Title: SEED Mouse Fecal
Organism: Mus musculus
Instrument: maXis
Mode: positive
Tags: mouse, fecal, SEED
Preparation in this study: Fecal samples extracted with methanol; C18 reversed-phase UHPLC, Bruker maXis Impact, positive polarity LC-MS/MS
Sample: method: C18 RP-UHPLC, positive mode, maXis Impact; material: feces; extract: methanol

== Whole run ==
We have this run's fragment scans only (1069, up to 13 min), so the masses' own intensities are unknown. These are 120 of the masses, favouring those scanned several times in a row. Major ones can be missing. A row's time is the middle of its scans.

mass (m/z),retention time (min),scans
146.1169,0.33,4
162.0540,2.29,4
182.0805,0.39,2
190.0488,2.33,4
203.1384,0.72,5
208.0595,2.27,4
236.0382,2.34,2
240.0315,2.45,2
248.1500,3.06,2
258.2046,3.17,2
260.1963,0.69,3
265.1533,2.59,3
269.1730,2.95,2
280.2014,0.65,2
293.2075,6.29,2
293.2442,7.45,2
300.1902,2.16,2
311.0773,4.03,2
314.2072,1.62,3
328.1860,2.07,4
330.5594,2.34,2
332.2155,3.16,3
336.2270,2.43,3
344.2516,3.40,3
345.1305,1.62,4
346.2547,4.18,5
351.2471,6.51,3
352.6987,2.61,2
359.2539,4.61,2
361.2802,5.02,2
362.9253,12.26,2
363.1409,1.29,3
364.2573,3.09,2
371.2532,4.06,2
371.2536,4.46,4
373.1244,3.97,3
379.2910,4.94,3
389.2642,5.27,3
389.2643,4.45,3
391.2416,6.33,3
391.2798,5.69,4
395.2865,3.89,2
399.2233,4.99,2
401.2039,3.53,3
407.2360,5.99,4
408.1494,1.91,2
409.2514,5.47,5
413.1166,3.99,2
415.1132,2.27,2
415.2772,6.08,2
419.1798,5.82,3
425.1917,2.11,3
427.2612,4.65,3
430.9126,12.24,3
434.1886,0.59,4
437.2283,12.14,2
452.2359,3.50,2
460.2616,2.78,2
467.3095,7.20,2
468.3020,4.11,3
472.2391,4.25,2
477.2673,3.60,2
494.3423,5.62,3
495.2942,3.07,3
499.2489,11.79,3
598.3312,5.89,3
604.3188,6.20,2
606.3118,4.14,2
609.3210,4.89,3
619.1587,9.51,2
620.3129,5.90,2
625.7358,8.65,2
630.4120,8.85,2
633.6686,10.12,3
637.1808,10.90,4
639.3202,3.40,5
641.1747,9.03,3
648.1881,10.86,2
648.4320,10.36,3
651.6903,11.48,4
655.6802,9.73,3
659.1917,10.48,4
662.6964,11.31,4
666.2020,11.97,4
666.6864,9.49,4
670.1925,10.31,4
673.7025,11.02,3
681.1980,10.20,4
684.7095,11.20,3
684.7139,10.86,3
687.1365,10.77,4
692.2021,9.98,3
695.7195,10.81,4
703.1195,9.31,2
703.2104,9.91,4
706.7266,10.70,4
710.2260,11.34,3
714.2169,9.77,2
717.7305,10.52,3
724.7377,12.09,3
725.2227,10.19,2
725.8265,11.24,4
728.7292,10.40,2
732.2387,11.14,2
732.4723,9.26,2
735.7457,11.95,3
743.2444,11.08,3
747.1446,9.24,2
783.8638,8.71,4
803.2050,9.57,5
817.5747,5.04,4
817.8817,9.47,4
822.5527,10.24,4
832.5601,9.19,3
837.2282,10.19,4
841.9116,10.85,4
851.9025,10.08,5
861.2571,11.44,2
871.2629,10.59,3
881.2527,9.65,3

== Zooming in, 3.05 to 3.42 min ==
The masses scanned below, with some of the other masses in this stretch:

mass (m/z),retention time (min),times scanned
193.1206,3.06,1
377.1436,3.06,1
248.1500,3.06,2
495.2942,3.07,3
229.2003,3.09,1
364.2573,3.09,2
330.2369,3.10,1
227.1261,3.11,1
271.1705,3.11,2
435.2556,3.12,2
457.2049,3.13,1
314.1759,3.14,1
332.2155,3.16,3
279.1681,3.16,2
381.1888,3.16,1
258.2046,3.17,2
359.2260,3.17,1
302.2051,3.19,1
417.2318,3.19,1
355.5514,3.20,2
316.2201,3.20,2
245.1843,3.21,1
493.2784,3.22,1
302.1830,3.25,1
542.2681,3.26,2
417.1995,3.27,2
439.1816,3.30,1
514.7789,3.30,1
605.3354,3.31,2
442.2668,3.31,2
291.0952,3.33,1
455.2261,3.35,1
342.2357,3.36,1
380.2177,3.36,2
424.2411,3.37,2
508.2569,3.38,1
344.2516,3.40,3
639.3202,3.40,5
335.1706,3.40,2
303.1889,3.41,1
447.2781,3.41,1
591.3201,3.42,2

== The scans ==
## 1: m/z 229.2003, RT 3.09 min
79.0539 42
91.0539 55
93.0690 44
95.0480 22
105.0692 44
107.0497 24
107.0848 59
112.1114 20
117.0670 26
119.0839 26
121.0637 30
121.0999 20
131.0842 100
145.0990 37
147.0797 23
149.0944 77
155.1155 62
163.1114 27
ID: Fragments with one fitting formula: 112.1114 C7H14N+. No confident formula. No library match.

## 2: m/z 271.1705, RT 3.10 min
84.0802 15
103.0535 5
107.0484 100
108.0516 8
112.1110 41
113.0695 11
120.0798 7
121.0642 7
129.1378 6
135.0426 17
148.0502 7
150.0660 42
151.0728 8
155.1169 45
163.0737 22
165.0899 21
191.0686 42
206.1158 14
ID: Fragments with one fitting formula: 129.1378 C7H17N2+, 112.1110 C7H14N+, 84.0802 C5H10N+. Possible markers: 84.0802 (lysine or pipecolate immonium). No confident formula. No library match.

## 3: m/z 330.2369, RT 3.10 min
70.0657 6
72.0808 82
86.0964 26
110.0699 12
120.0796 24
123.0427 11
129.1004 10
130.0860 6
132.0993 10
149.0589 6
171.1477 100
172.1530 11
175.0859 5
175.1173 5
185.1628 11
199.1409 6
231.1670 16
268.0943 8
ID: Likely formula C16H31N3O4 ([M+H]+, ion C16H32N3O4+). This scan alone may not settle the call.
Fragment ions: 70.0657 = C4H8N+; 72.0808 = C4H10N+; 86.0964 = C5H12N+; 110.0699 = C5H8N3+; 120.0796 = C8H10N+; 123.0427 = C7H7O2+; 129.1004 = C6H13N2O+; 130.0860 = C6H12NO2+; 132.0993 = C6H14NO2+; 149.0589 = C9H9O2+; 171.1477 = C9H19N2O+; 175.0859 = C10H11N2O+; 185.1628 = C10H21N2O+; 199.1409 = C10H19N2O2+; 231.1670 = C11H23N2O3+

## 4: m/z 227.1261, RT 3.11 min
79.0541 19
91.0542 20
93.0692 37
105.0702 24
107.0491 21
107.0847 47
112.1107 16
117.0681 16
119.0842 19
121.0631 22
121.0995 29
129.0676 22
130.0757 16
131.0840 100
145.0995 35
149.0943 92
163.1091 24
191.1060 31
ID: Tentatively 12-hydroxyjasmonic acid, O=C(O)CC1CCC(=O)C1CC=CCCO (C12H18O4, [M+H]+). Likely class: Fatty Acyls. This scan alone may not settle the call.
Structure candidates for C12H18O4 [M+H]+, most likely first: 0.51 12-hydroxyjasmonic acid, O=C(O)CC1CCC(=O)C1CC=CCCO; 0.07 4'-hydroxyjasmonic acid, CC(O)C=CCC1C(=O)CCC1CC(=O)O; 0.03 8-hydroxyjasmonic acid, CCC=CC(O)C1C(=O)CCC1CC(=O)O; 0.39 none of these
Fragment ions: 79.0541 = C6H7+; 91.0542 = C7H7+; 93.0692 = C7H9+; 105.0702 = C8H9+; 107.0491 = C7H7O+; 107.0847 = C8H11+; 117.0681 = C9H9+; 119.0842 = C9H11+; 121.0631 = C8H9O+; 121.0995 = C9H13+; 129.0676 = C10H9+; 131.0840 = C10H11+; 145.0995 = C11H13+; 149.0943 = C10H13O+; 163.1091 = C11H15O+; 191.1060 = C12H15O2+

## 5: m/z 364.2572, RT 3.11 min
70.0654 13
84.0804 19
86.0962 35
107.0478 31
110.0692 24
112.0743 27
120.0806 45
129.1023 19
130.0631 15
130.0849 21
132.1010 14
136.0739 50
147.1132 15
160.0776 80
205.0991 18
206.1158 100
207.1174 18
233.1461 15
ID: Likely formula C20H33N3O3 ([M+H]+, ion C20H34N3O3+). This scan alone may not settle the call.
Structure candidates for C20H33N3O3 [M+H]+, most likely first: 0.12 CCCC(=O)NCCCCNCCCNC(=O)CCc1ccc(O)cc1 (in silico); 0.88 none of these
Fragment ions: 70.0654 = C4H8N+; 84.0804 = C5H10N+; 86.0962 = C5H12N+; 107.0478 = C7H7O+; 110.0692 = C5H8N3+; 112.0743 = C6H10NO+; 120.0806 = C8H10N+; 129.1023 = C6H13N2O+; 130.0631 = C9H8N+; 130.0849 = C6H12NO2+; 132.1010 = C6H14NO2+; 136.0739 = C8H10NO+; 147.1132 = C6H15N2O2+; 206.1158 = C12H16NO2+

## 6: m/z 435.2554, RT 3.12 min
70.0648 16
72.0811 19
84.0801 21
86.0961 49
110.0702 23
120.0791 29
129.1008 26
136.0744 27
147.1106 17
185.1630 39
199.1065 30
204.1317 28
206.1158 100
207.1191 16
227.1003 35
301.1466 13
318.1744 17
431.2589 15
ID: Fragments with one fitting formula: 147.1106 C6H15N2O2+, 86.0961 C5H12N+, 84.0801 C5H10N+, 72.0811 C4H10N+, 70.0648 C4H8N+. Possible markers: 86.0961 (leucine or isoleucine immonium), 84.0801 (lysine or pipecolate immonium), 70.0648 (proline immonium). No confident formula. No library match.

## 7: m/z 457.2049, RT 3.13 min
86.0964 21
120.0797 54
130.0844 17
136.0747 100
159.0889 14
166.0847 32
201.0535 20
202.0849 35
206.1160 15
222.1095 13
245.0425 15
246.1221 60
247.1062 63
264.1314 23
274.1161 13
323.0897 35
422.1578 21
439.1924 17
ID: [M+H]+ of C23H28N4O6; probably Gln-Tyr-Phe, NC(=O)CCC(N)C(=O)NC(Cc1ccc(O)cc1)C(=O)NC(Cc1ccccc1)C(=O)O or a near isomer. Likely class: Polypeptides.
Fragment ions: 86.0964 = C5H12N+; 120.0797 = C8H10N+; 130.0844 = C6H12NO2+; 136.0747 = C8H10NO+; 159.0889 = C10H11N2+; 166.0847 = C9H12NO2+; 201.0535 = C12H9O3+; 202.0849 = C12H12NO2+; 206.1160 = C12H16NO2+; 246.1221 = C13H16N3O2+; 247.1062 = C13H15N2O3+; 264.1314 = C13H18N3O3+; 274.1161 = C14H16N3O3+; 323.0897 = C19H15O5+; 439.1924 = C23H27N4O5+

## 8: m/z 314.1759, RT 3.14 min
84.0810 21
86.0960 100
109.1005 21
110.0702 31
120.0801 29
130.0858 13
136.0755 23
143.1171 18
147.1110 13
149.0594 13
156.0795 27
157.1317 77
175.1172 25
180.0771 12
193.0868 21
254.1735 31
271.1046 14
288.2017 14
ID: Fragments with one fitting formula: 86.0960 C5H12N+, 84.0810 C5H10N+. Possible markers: 86.0960 (leucine or isoleucine immonium), 84.0810 (lysine or pipecolate immonium). No confident formula. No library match.

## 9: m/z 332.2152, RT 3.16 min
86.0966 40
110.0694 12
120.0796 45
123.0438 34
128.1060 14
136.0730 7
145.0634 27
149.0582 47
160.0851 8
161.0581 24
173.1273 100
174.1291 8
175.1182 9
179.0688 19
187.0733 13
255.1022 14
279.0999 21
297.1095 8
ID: Likely formula C15H29N3O5 ([M+H]+, ion C15H30N3O5+). This scan alone may not settle the call.
Fragment ions: 86.0966 = C5H12N+; 110.0694 = C5H8N3+; 120.0796 = C8H10N+; 123.0438 = C7H7O2+; 128.1060 = C7H14NO+; 145.0634 = C10H9O+; 149.0582 = C9H9O2+; 160.0851 = C9H10N3+; 161.0581 = C10H9O2+; 173.1273 = C8H17N2O2+; 179.0688 = C10H11O3+

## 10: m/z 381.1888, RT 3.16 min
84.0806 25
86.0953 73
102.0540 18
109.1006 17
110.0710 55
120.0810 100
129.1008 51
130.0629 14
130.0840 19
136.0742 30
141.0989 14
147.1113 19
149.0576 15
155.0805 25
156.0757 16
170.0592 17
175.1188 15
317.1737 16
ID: Mass differences fit CH2O2 + H2O to 317.1737. Fragments with one fitting formula: 102.0540 C4H8NO2+, 86.0953 C5H12N+, 84.0806 C5H10N+. Possible markers: 86.0953 (leucine or isoleucine immonium), 84.0806 (lysine or pipecolate immonium). No confident formula. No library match.

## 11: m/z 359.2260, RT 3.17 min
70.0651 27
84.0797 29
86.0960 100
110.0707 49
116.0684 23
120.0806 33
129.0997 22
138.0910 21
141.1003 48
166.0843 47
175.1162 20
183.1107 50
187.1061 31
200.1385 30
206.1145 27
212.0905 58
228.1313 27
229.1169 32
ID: Best ion formula, uncertain: C16H31N4O5+. This scan alone may not settle the call.
Structure candidates for C16H30N4O5 [M+H]+, most likely first: 0.11 Leu-Asn-Ile, CCC(C)C(NC(=O)C(CC(N)=O)NC(=O)C(N)CC(C)C)C(=O)O; 0.07 Ile-Asn-Ile, CCC(C)C(N)C(=O)NC(CC(N)=O)C(=O)NC(C(=O)O)C(C)CC; 0.04 Ile-Asn-Leu, CCC(C)C(N)C(=O)NC(CC(N)=O)C(=O)NC(CC(C)C)C(=O)O; 0.04 Leu-Asn-Leu, CC(C)CC(N)C(=O)NC(CC(N)=O)C(=O)NC(CC(C)C)C(=O)O; 0.74 none of these
Fragment ions: 70.0651 = C4H8N+; 84.0797 = C5H10N+; 86.0960 = C5H12N+; 110.0707 = C5H8N3+; 120.0806 = C8H10N+; 129.0997 = C6H13N2O+; 138.0910 = C8H12NO+; 141.1003 = C7H13N2O+; 166.0843 = C9H12NO2+; 175.1162 = C6H15N4O2+; 183.1107 = C9H15N2O2+; 187.1061 = C8H15N2O3+; 200.1385 = C9H18N3O2+; 212.0905 = C10H14NO4+; 228.1313 = C10H18N3O3+; 229.1169 = C10H17N2O4+

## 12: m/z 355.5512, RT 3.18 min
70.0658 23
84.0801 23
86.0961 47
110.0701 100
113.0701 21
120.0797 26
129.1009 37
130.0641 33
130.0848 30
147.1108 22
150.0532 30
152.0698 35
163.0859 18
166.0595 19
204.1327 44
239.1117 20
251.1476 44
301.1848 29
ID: Fragments with one fitting formula: 86.0961 C5H12N+, 84.0801 C5H10N+, 70.0658 C4H8N+. Possible markers: 86.0961 (leucine or isoleucine immonium), 84.0801 (lysine or pipecolate immonium), 70.0658 (proline immonium). No confident formula. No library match.

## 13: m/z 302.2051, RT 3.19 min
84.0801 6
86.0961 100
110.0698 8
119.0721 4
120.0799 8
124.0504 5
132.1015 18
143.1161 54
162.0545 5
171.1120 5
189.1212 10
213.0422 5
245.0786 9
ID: Likely formula C14H27N3O4 ([M+H]+, ion C14H28N3O4+). This scan alone may not settle the call.
Fragment ions: 84.0801 = C5H10N+; 86.0961 = C5H12N+; 110.0698 = C5H8N3+; 120.0799 = C8H10N+; 124.0504 = C5H6N3O+; 132.1015 = C6H14NO2+; 143.1161 = C7H15N2O+; 162.0545 = C9H8NO2+; 171.1120 = C8H15N2O2+; 189.1212 = C8H17N2O3+

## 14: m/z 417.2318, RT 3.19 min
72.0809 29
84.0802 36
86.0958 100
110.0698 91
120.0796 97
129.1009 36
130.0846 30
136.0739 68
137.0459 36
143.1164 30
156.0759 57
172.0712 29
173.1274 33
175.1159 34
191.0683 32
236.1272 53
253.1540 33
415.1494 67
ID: Best ion formula, uncertain: C18H33N4O7+. This spectrum alone may not be enough to confirm it.
Fragment ions: 72.0809 = C4H10N+; 84.0802 = C5H10N+; 86.0958 = C5H12N+; 110.0698 = C5H8N3+; 120.0796 = C8H10N+; 129.1009 = C6H13N2O+; 130.0846 = C6H12NO2+; 136.0739 = C8H10NO+; 137.0459 = C5H5N4O+; 143.1164 = C7H15N2O+; 156.0759 = C6H10N3O2+; 172.0712 = C6H10N3O3+; 173.1274 = C8H17N2O2+; 175.1159 = C6H15N4O2+; 191.0683 = C11H11O3+; 236.1272 = C13H18NO3+; 253.1540 = C13H21N2O3+

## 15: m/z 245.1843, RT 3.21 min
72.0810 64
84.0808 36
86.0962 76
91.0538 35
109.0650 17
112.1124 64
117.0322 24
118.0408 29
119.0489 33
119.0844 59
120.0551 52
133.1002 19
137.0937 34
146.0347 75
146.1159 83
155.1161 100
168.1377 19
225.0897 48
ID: Best ion formula, uncertain: C12H25N2O3+. This scan alone may not settle the call.
Fragment ions: 72.0810 = C4H10N+; 84.0808 = C5H10N+; 86.0962 = C5H12N+; 91.0538 = C7H7+; 109.0650 = C7H9O+; 112.1124 = C7H14N+; 117.0322 = C8H5O+; 119.0489 = C8H7O+; 119.0844 = C9H11+; 133.1002 = C10H13+; 137.0937 = C9H13O+; 146.1159 = C7H16NO2+; 155.1161 = C8H15N2O+; 168.1377 = C10H18NO+

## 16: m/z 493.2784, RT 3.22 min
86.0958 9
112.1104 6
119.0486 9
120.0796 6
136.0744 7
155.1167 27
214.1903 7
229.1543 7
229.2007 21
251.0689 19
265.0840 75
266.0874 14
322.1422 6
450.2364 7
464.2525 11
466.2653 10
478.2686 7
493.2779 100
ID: Likely formula C28H36N4O4 ([M+H]+, ion C28H37N4O4+).
Structure candidates for C28H36N4O4 [M+H]+, most likely first: 0.27 O=C1C2c3cc(ccc3OC2c2ccc(O)cc2)C2CC(O)=NCCCN1CCCCNCCCN2; 0.15 O=C1CC2NCCCNCCCCN(CCCN1)C(=O)C=Cc1ccc(O)c(c1)Oc1ccc2cc1; 0.14 O=C1CC2NCCCNCCCCN(CCCN1)C(=O)C1c3c(cccc32)OC1c1ccc(O)cc1; 0.44 none of these
Fragment ions: 86.0958 = C5H12N+; 112.1104 = C7H14N+; 119.0486 = C8H7O+; 120.0796 = C8H10N+; 136.0744 = C8H10NO+; 155.1167 = C8H15N2O+; 214.1903 = C11H24N3O+; 229.1543 = C11H21N2O3+; 229.2007 = C11H25N4O+; 251.0689 = C16H11O3+; 265.0840 = C17H13O3+; 322.1422 = C20H20NO3+; 450.2364 = C26H32N3O4+; 464.2525 = C27H34N3O4+; 466.2653 = C27H36N3O4+; 493.2779 = C28H37N4O4+ (precursor)

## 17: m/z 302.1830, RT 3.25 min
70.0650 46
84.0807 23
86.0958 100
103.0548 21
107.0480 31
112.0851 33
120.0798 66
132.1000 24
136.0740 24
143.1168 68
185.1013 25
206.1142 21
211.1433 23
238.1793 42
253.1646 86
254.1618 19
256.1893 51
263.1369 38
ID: Fragments with one fitting formula: 86.0958 C5H12N+, 84.0807 C5H10N+, 70.0650 C4H8N+. Possible markers: 86.0958 (leucine or isoleucine immonium), 84.0807 (lysine or pipecolate immonium), 70.0650 (proline immonium). No confident formula. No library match.

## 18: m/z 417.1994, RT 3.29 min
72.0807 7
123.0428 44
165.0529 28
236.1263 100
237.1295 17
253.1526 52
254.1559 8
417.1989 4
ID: Likely formula C22H28N2O6 ([M+H]+, ion C22H29N2O6+).
Structure candidates for C22H28N2O6 [M+H]+, most likely first: 0.21 O=C(CCc1ccc(O)c(O)c1)NCCCCNC(=O)CCc1ccc(O)c(O)c1 (in silico); 0.04 O=C(CCc1ccc(O)cc1O)NCCCCNC(=O)CCc1ccc(O)cc1O; 0.75 none of these
Fragment ions: 72.0807 = C4H10N+; 123.0428 = C7H7O2+; 165.0529 = C9H9O3+; 236.1263 = C13H18NO3+; 253.1526 = C13H21N2O3+; 417.1989 = C22H29N2O6+ (precursor)

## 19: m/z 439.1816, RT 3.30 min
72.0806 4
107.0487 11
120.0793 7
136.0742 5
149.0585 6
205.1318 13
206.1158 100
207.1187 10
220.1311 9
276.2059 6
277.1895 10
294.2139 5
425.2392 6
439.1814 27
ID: Elutes with scan 18, and the two masses fit one molecule, C22H28N2O6, as [M+H]+ there and [M+Na]+ here. From this scan alone: Best ion formula, uncertain: C24H27N2O6+. This scan alone may not settle the call.
Fragment ions: 72.0806 = C4H10N+; 107.0487 = C7H7O+; 120.0793 = C8H10N+; 136.0742 = C8H10NO+; 149.0585 = C9H9O2+; 205.1318 = C12H17N2O+; 206.1158 = C12H16NO2+; 220.1311 = C13H18NO2+; 439.1814 = C24H27N2O6+ (precursor)

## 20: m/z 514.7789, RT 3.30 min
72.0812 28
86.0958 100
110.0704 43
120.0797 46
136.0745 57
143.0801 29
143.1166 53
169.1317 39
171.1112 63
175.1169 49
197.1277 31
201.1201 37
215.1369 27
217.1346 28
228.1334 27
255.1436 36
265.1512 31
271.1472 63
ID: Fragments with one fitting formula: 86.0958 C5H12N+, 72.0812 C4H10N+. Possible markers: 86.0958 (leucine or isoleucine immonium). No confident formula. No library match.

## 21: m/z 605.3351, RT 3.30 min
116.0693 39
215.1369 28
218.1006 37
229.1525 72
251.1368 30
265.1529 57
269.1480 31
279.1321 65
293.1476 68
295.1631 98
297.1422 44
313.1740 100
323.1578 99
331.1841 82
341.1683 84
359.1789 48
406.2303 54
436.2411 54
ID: Likely formula C27H48N4O11 ([M+H]+, ion C27H49N4O11+).
Fragment ions: 116.0693 = C5H10NO2+; 215.1369 = C10H19N2O3+; 218.1006 = C9H16NO5+; 229.1525 = C11H21N2O3+; 251.1368 = C13H19N2O3+; 265.1529 = C14H21N2O3+; 269.1480 = C13H21N2O4+; 279.1321 = C14H19N2O4+; 293.1476 = C15H21N2O4+; 295.1631 = C15H23N2O4+; 297.1422 = C14H21N2O5+; 313.1740 = C15H25N2O5+; 323.1578 = C16H23N2O5+; 331.1841 = C15H27N2O6+

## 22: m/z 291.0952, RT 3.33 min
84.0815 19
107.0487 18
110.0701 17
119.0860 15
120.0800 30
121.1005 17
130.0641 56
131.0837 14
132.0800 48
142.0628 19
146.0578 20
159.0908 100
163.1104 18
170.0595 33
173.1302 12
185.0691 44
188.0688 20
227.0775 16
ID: Tentatively Malonyltryptophan, O=C(O)CC(=O)NC(Cc1c[nH]c2ccccc12)C(=O)O (C14H14N2O5, [M+H]+). This scan alone may not settle the call.
Structure candidates for C14H14N2O5 [M+H]+, most likely first: 0.51 Malonyltryptophan, O=C(O)CC(=O)NC(Cc1c[nH]c2ccccc12)C(=O)O; 0.49 none of these
Fragment ions: 84.0815 = C5H10N+; 107.0487 = C7H7O+; 119.0860 = C9H11+; 120.0800 = C8H10N+; 130.0641 = C9H8N+; 131.0837 = C10H11+; 132.0800 = C9H10N+; 142.0628 = C10H8N+; 146.0578 = C9H8NO+; 159.0908 = C10H11N2+; 163.1104 = C11H15O+; 170.0595 = C11H8NO+; 185.0691 = C11H9N2O+; 188.0688 = C11H10NO2+

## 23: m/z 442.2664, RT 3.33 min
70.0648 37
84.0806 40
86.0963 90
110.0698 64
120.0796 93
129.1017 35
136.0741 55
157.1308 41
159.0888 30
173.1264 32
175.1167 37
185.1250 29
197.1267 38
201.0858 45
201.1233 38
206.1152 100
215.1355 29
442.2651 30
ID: Best ion formula, uncertain: C25H36N3O4+. This scan alone may not settle the call.
Structure candidates for C25H35N3O4 [M+H]+, most likely first: 0.09 NCCCCN(CCCNC(=O)CCc1ccc(O)cc1)C(=O)CCc1ccc(O)cc1 (in silico); 0.03 O=C(CCc1ccc(O)cc1)NCCCCNCCCNC(=O)CCc1ccc(O)cc1 (in silico); 0.88 none of these
Fragment ions: 70.0648 = C4H8N+; 84.0806 = C5H10N+; 86.0963 = C5H12N+; 110.0698 = C5H8N3+; 120.0796 = C8H10N+; 129.1017 = C6H13N2O+; 136.0741 = C8H10NO+; 157.1308 = C8H17N2O+; 173.1264 = C8H17N2O2+; 197.1267 = C10H17N2O2+; 201.0858 = C8H13N2O4+; 201.1233 = C9H17N2O3+; 206.1152 = C12H16NO2+; 215.1355 = C10H19N2O3+; 442.2651 = C25H36N3O4+ (precursor)

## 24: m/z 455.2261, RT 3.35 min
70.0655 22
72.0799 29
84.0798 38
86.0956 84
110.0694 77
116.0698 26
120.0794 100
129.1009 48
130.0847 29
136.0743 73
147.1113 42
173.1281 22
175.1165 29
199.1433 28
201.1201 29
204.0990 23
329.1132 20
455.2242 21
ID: Fragments with one fitting formula: 116.0698 C5H10NO2+, 86.0956 C5H12N+, 84.0798 C5H10N+, 72.0799 C4H10N+, 70.0655 C4H8N+. Possible markers: 86.0956 (leucine or isoleucine immonium), 84.0798 (lysine or pipecolate immonium), 70.0655 (proline immonium). No confident formula. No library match.

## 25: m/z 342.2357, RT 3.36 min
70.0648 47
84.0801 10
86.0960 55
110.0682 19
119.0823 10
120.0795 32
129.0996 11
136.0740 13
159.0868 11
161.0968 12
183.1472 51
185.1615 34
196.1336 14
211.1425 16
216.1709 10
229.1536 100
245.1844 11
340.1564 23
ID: Best ion formula, uncertain: C17H32N3O4+.
Structure candidates for C17H31N3O4 [M+H]+, most likely first: 0.24 diprotin A, CCC(C)C(N)C(=O)N1CCCC1C(=O)NC(C(=O)O)C(C)CC; 0.05 Leu-Pro-Ile, CCC(C)C(NC(=O)C1CCCN1C(=O)C(N)CC(C)C)C(=O)O; 0.04 CCC(C)C(NC(=O)C1CCCN1C(=O)C(N)C(C)(C)C)C(=O)O; 0.04 Ile-Pro-Leu, CCC(C)C(N)C(=O)N1CCCC1C(=O)NC(CC(C)C)C(=O)O; 0.63 none of these
Fragment ions: 70.0648 = C4H8N+; 84.0801 = C5H10N+; 86.0960 = C5H12N+; 119.0823 = C4H11N2O2+; 120.0795 = C8H10N+; 136.0740 = C8H10NO+; 161.0968 = C11H13O+; 183.1472 = C10H19N2O+; 196.1336 = C11H18NO2+; 211.1425 = C11H19N2O2+; 229.1536 = C11H21N2O3+; 245.1844 = C12H25N2O3+

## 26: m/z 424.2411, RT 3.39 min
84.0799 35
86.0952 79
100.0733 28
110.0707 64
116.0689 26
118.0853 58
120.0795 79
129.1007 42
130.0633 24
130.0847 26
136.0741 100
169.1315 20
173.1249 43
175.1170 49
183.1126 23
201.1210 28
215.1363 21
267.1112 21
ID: Best ion formula, uncertain: C21H34N3O6+. This scan alone may not settle the call.
Fragment ions: 84.0799 = C5H10N+; 86.0952 = C5H12N+; 100.0733 = C5H10NO+; 110.0707 = C5H8N3+; 116.0689 = C5H10NO2+; 118.0853 = C5H12NO2+; 120.0795 = C8H10N+; 129.1007 = C6H13N2O+; 130.0633 = C9H8N+; 130.0847 = C6H12NO2+; 136.0741 = C8H10NO+; 169.1315 = C9H17N2O+; 183.1126 = C9H15N2O2+; 201.1210 = C9H17N2O3+; 215.1363 = C10H19N2O3+

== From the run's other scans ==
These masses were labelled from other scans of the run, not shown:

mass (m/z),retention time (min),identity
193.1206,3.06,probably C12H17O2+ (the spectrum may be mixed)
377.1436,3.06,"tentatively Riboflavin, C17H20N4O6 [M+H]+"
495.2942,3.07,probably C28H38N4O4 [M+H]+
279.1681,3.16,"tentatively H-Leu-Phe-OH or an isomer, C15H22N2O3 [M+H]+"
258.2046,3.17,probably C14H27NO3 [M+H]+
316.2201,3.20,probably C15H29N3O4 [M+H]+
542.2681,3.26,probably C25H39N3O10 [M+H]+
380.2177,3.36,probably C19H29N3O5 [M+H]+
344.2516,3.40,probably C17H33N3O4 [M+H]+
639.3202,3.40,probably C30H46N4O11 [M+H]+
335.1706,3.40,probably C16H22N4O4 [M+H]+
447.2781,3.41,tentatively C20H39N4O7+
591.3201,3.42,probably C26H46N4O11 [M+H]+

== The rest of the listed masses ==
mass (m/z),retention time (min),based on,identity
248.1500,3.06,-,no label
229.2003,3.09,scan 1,no label
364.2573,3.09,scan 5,probably C20H33N3O3 [M+H]+
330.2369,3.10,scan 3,probably C16H31N3O4 [M+H]+
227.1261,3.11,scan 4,"tentatively 12-hydroxyjasmonic acid, C12H18O4 [M+H]+"
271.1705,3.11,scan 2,no label
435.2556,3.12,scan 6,no label
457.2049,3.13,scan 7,"likely Gln-Tyr-Phe or an isomer, C23H28N4O6 [M+H]+"
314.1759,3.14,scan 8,no label
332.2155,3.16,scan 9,probably C15H29N3O5 [M+H]+
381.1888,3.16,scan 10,no label
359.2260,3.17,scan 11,tentatively C16H31N4O5+
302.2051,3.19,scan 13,probably C14H27N3O4 [M+H]+
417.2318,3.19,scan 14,tentatively C18H33N4O7+
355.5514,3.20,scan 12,no label
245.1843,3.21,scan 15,tentatively C12H25N2O3+
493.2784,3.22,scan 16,probably C28H36N4O4 [M+H]+
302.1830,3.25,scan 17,no label
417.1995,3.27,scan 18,probably C22H28N2O6 [M+H]+
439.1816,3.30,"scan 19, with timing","tentatively C24H27N2O6+, though it may just be [M+Na]+ of the molecule that gives 417.1995 (C22H28N2O6)"
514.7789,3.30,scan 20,no label
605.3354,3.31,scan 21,probably C27H48N4O11 [M+H]+
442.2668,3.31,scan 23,tentatively C25H36N3O4+
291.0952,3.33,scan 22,"tentatively Malonyltryptophan, C14H14N2O5 [M+H]+"
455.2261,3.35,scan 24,no label
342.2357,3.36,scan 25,tentatively C17H32N3O4+
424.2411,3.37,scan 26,tentatively C21H34N3O6+
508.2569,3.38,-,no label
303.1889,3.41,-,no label